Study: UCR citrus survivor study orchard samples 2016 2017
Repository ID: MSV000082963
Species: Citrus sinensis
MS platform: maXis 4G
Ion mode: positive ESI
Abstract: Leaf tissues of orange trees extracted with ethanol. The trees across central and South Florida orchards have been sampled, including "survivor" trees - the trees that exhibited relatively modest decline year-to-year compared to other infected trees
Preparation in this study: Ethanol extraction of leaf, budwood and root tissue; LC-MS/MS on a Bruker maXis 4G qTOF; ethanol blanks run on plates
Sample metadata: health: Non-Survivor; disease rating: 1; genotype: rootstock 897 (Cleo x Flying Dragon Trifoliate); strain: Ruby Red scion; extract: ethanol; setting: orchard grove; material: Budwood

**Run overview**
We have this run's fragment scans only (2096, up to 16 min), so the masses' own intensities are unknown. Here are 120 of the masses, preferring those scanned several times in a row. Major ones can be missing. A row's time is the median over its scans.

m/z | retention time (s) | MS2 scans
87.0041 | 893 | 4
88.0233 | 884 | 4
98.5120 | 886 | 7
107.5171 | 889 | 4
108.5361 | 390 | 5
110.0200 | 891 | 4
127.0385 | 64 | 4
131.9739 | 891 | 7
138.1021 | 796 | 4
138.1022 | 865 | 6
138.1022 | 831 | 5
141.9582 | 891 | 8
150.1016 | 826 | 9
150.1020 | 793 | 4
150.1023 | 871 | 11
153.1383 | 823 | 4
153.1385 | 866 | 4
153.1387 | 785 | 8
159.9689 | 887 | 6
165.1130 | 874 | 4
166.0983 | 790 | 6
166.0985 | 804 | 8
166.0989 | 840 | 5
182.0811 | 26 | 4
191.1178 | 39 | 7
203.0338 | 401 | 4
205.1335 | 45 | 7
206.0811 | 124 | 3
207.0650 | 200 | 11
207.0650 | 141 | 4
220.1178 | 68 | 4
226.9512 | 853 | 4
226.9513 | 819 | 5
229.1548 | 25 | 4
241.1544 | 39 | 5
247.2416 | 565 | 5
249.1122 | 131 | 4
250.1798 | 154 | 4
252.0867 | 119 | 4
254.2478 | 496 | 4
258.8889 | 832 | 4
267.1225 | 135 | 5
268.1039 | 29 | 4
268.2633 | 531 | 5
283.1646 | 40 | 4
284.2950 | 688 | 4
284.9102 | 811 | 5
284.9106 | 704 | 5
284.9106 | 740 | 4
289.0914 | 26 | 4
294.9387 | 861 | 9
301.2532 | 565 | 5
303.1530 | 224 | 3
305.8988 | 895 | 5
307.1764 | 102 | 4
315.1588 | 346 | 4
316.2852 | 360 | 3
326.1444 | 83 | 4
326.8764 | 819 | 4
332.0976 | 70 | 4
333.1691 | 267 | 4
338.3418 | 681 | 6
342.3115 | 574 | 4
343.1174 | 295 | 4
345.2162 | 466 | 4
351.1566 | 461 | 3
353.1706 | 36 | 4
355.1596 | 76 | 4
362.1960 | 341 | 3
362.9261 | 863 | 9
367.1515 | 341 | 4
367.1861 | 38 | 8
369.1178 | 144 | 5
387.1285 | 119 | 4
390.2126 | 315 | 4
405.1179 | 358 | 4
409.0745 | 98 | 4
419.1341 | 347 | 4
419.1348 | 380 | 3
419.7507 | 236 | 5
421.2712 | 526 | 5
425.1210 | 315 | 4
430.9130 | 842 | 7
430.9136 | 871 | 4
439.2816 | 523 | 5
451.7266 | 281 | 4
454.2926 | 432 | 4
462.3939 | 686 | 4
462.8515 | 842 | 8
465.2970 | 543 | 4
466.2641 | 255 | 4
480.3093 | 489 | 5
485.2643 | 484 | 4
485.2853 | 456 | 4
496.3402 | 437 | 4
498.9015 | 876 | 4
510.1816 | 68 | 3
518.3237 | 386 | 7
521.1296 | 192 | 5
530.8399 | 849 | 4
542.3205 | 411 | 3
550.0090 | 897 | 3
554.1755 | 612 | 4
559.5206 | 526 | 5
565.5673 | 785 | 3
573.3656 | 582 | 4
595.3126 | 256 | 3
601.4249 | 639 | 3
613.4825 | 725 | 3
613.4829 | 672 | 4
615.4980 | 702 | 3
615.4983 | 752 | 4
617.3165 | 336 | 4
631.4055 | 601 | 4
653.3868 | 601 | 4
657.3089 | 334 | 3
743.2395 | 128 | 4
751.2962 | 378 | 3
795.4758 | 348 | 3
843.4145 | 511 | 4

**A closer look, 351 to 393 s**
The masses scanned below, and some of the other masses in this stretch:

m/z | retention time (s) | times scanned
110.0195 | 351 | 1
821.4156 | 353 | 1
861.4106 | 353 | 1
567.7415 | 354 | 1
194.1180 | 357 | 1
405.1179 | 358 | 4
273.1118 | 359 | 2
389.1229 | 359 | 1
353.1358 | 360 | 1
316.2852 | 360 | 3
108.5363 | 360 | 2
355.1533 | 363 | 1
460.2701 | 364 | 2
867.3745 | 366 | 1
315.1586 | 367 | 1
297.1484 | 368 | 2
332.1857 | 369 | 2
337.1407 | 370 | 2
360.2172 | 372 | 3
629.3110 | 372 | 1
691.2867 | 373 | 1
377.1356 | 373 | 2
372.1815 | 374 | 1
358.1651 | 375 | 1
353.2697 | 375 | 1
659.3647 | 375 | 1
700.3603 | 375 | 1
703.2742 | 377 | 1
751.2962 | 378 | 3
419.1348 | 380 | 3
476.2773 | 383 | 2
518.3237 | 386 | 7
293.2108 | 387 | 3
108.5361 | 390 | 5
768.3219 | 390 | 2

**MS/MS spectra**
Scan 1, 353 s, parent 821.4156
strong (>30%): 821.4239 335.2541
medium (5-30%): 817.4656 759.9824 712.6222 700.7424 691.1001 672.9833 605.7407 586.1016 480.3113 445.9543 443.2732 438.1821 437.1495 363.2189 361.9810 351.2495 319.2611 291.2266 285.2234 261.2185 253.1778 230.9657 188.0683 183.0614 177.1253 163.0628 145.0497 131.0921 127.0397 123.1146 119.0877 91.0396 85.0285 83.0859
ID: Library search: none. No formula scored well. By mass alone: 145.0497 C6H9O4+, 85.0285 C4H5O2+, 83.0859 C6H11+.

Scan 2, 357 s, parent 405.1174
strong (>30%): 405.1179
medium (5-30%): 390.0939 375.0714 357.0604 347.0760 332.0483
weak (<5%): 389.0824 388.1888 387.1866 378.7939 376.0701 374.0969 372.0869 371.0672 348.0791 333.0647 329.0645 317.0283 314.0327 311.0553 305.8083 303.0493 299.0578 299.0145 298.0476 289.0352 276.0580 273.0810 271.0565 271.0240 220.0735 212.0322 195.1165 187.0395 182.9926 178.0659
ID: C20H21O9+; most likely C20H20O9 as [M+H]+. No structure assigned. Likely class: Flavonoids.
Fragment ions:
187.0395 C11H7O3+
195.1165 C15H15+
303.0493 C15H11O7+
311.0553 C17H11O6+
317.0283 C15H9O8+ loss of C5H12O
329.0645 C17H13O7+ loss of C3H8O2
347.0760 C17H15O8+ loss of C3H6O
357.0604 C18H13O8+
375.0714 C18H15O9+ loss of C2H6
390.0939 C19H18O9+•
405.1179 C20H21O9+ precursor

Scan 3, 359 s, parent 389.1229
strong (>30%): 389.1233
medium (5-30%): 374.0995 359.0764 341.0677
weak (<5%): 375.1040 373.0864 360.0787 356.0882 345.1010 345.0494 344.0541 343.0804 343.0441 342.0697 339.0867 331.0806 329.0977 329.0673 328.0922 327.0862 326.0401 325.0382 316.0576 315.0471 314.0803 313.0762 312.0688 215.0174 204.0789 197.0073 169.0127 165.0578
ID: [M+H]+ of C20H20O8: 5-Demethylnobiletin, COc1ccc(-c2cc(=O)c3c(O)c(OC)c(OC)c(OC)c3o2)cc1OC, or an isomer much like it.
Fragment ions:
169.0127 C7H5O5+
197.0073 C8H5O6+
215.0174 C8H7O7+
331.0806 C17H15O7+ loss of C3H6O
356.0882 C19H16O7+•
359.0764 C18H15O8+ loss of C2H6
374.0995 C19H18O8+•
389.1233 C20H21O8+ precursor
Ranked candidates for C20H20O8 [M+H]+:
42% 5-Demethylnobiletin, COc1ccc(-c2cc(=O)c3c(O)c(OC)c(OC)c(OC)c3o2)cc1OC
7% UNII-8YB4C23QVN, COc1ccc(-c2cc(=O)c3c(OC)c(OC)c(O)c(OC)c3o2)cc1OC
51% something else

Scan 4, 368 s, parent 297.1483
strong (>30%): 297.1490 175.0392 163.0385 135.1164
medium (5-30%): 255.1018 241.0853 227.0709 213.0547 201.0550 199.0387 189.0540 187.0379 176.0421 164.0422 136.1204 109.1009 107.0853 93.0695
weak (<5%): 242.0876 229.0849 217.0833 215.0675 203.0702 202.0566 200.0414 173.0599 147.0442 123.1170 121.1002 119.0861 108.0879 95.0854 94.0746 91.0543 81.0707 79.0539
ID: Ion formula C19H21O3+; adduct and structure open.
Fragment ions:
93.0695 C7H9+
107.0853 C8H11+
109.1009 C8H13+
135.1164 C10H15+
163.0385 C9H7O3+
175.0392 C10H7O3+
187.0379 C11H7O3+
189.0540 C11H9O3+
199.0387 C12H7O3+ loss of C7H14
201.0550 C12H9O3+ loss of C7H12
213.0547 C13H9O3+ loss of C6H12
227.0709 C14H11O3+ loss of C5H10
241.0853 C15H13O3+ loss of C4H8
255.1018 C16H15O3+ loss of C3H6
297.1490 C19H21O3+ precursor

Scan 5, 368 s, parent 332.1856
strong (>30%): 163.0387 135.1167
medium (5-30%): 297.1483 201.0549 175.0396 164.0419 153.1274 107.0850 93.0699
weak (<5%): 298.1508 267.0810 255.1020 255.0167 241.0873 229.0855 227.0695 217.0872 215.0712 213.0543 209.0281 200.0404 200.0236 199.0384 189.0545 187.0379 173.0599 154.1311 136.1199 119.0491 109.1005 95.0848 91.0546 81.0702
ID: C19H26NO4+; most likely C19H22O4 as [M+NH4]+. No structure assigned.
Fragment ions:
93.0699 C7H9+
107.0850 C8H11+
135.1167 C10H15+
153.1274 C10H17O+
163.0387 C9H7O3+
175.0396 C10H7O3+
201.0549 C12H9O3+
297.1483 C19H21O3+ loss of H2O + NH3
Ranked candidates for C19H22O4 [M+NH4]+:
10% CC(=CCOc1ccc2ccc(=O)oc2c1)CCC1OC1(C)C
3% C=C(C)C(O)CCC(C)=CCOc1ccc2ccc(=O)oc2c1
87% something else

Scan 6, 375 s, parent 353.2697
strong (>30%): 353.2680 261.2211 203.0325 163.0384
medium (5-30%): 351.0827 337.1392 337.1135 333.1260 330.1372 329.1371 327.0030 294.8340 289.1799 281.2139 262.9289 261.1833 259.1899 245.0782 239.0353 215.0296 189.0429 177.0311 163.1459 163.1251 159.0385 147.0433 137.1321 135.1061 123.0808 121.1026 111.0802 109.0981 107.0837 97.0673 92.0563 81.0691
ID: Ion formula probably C21H37O4+. A better scan would help confirm this. Some main peaks are unassigned, so the spectrum may be mixed.

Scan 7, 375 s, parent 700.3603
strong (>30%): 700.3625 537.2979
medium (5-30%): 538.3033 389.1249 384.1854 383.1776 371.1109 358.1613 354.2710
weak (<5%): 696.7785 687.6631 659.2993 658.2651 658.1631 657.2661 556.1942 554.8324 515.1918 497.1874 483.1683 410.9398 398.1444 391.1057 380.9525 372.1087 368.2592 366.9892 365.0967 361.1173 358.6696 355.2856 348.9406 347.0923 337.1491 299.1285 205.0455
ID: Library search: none. No formula scored well.

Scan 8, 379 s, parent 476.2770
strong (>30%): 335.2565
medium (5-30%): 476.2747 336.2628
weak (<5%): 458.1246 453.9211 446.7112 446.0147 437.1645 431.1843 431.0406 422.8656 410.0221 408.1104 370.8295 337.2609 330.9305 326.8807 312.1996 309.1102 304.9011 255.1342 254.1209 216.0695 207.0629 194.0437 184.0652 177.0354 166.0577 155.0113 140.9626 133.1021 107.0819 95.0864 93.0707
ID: LPE 18:3, C23H42NO7P, [M+H]+; lysophosphatidylethanolamine by its class-specific fragments.

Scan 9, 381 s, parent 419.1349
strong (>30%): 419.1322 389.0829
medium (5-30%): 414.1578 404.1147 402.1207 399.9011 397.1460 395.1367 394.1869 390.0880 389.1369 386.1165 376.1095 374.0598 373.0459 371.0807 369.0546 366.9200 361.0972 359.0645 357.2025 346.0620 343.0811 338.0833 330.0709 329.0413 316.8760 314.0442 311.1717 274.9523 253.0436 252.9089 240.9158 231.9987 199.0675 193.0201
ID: Ion formula probably C21H23O9+. A better scan would help confirm this.

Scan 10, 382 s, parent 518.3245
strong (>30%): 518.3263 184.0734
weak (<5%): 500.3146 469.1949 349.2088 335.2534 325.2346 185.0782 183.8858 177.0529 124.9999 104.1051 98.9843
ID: Probably LPC 18:3, C26H48NO7P, as [M+H]+.
Fragment ions:
124.9999 C2H6O4P+
184.0734 C5H15NO4P+
518.3263 C26H49NO7P+ precursor

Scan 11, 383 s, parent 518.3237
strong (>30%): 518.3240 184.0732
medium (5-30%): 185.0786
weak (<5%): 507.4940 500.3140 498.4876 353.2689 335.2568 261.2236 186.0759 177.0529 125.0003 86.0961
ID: Probably LPC 18:3, C26H48NO7P, as [M+H]+.
Fragment ions:
125.0003 C2H6O4P+
184.0732 C5H15NO4P+
518.3240 C26H49NO7P+ precursor

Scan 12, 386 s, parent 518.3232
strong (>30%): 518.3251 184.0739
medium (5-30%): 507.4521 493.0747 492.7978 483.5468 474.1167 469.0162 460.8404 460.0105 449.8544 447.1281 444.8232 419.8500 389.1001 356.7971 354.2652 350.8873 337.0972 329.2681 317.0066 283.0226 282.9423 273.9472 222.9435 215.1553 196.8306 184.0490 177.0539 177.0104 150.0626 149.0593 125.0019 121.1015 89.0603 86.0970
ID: Tentatively the lipid LPC 18:3 (C26H48NO7P, [M+H]+).
Fragment ions:
86.0970 C5H12N+
121.1015 C9H13+
149.0593 C9H9O2+
177.0539 C10H9O3+
184.0739 C5H15NO4P+
329.2681 C19H37O4+
518.3251 C26H49NO7P+ precursor

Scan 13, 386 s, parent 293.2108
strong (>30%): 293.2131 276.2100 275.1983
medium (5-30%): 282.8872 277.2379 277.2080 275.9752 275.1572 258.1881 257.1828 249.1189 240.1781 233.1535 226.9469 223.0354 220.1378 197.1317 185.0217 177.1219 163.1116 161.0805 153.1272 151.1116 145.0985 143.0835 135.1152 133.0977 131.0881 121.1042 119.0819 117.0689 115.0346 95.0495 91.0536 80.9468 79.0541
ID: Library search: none. No formula scored well. By mass alone: 163.1116 C11H15O+, 153.1272 C10H17O+, 151.1116 C10H15O+, 95.0495 C6H7O+, 91.0536 C7H7+, 79.0541 C6H7+.

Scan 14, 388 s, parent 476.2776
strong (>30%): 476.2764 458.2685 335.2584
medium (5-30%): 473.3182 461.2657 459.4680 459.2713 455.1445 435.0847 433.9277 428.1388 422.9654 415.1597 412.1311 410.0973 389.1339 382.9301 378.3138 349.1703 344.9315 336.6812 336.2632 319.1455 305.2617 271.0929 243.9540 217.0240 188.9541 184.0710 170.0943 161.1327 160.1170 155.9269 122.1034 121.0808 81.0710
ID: Ion formula probably C23H43NO7P+.

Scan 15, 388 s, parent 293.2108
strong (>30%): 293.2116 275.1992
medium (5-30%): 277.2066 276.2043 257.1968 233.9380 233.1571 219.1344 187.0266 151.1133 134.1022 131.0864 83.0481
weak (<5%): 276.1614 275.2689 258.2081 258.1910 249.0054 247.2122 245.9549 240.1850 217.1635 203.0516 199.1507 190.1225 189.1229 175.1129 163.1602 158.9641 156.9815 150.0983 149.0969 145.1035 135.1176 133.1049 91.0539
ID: C18H29O3+; most likely C18H28O3 as [M+H]+. No structure assigned.

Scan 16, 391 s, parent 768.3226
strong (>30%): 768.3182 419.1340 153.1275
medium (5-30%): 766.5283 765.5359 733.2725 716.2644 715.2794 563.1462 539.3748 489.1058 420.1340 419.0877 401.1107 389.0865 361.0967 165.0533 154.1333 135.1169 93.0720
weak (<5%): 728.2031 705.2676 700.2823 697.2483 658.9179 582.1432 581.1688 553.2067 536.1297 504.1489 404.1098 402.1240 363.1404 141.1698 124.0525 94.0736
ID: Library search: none. No formula scored well. By mass alone: 153.1275 C10H17O+, 135.1169 C10H15+.

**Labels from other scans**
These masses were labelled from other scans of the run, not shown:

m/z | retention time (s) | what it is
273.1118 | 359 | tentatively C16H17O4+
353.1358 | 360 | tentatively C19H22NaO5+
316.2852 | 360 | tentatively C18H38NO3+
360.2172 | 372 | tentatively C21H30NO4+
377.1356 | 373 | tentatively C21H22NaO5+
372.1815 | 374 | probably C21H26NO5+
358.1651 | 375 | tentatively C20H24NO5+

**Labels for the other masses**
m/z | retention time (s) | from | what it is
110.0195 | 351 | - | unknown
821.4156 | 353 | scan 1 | unknown
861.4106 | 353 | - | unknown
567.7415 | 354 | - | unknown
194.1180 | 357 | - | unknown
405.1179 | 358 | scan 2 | probably C20H20O9 [M+H]+
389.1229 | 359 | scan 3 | 5-Demethylnobiletin or an isomer, C20H20O8 [M+H]+
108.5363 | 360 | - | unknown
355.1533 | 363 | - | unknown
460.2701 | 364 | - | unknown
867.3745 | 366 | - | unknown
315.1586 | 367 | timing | probably [M+H]+ of the molecule that gives 332.1857 (C19H22O4)
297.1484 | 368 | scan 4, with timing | probably [M+H-H2O]+ of the molecule that gives 332.1857 (C19H22O4)
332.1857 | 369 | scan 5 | probably C19H22O4 [M+NH4]+
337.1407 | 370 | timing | probably [M+Na]+ of the molecule that gives 332.1857 (C19H22O4)
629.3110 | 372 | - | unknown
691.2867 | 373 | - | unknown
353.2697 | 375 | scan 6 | tentatively C21H37O4+ (the spectrum may be mixed)
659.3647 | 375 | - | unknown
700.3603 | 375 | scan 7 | unknown
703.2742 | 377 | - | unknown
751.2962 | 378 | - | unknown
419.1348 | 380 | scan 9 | tentatively C21H23O9+
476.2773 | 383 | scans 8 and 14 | LPE 18:3, C23H42NO7P [M+H]+
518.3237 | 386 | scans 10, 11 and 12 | likely LPC 18:3, C26H48NO7P [M+H]+
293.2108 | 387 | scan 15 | probably C18H28O3 [M+H]+
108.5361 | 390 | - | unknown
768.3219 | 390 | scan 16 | unknown

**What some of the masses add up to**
- At 369 s, 4 masses probably come from one molecule, C19H22O4: 332.1857 [M+NH4]+, 315.1586 [M+H]+, 337.1407 [M+Na]+ and 297.1484 [M+H-H2O]+.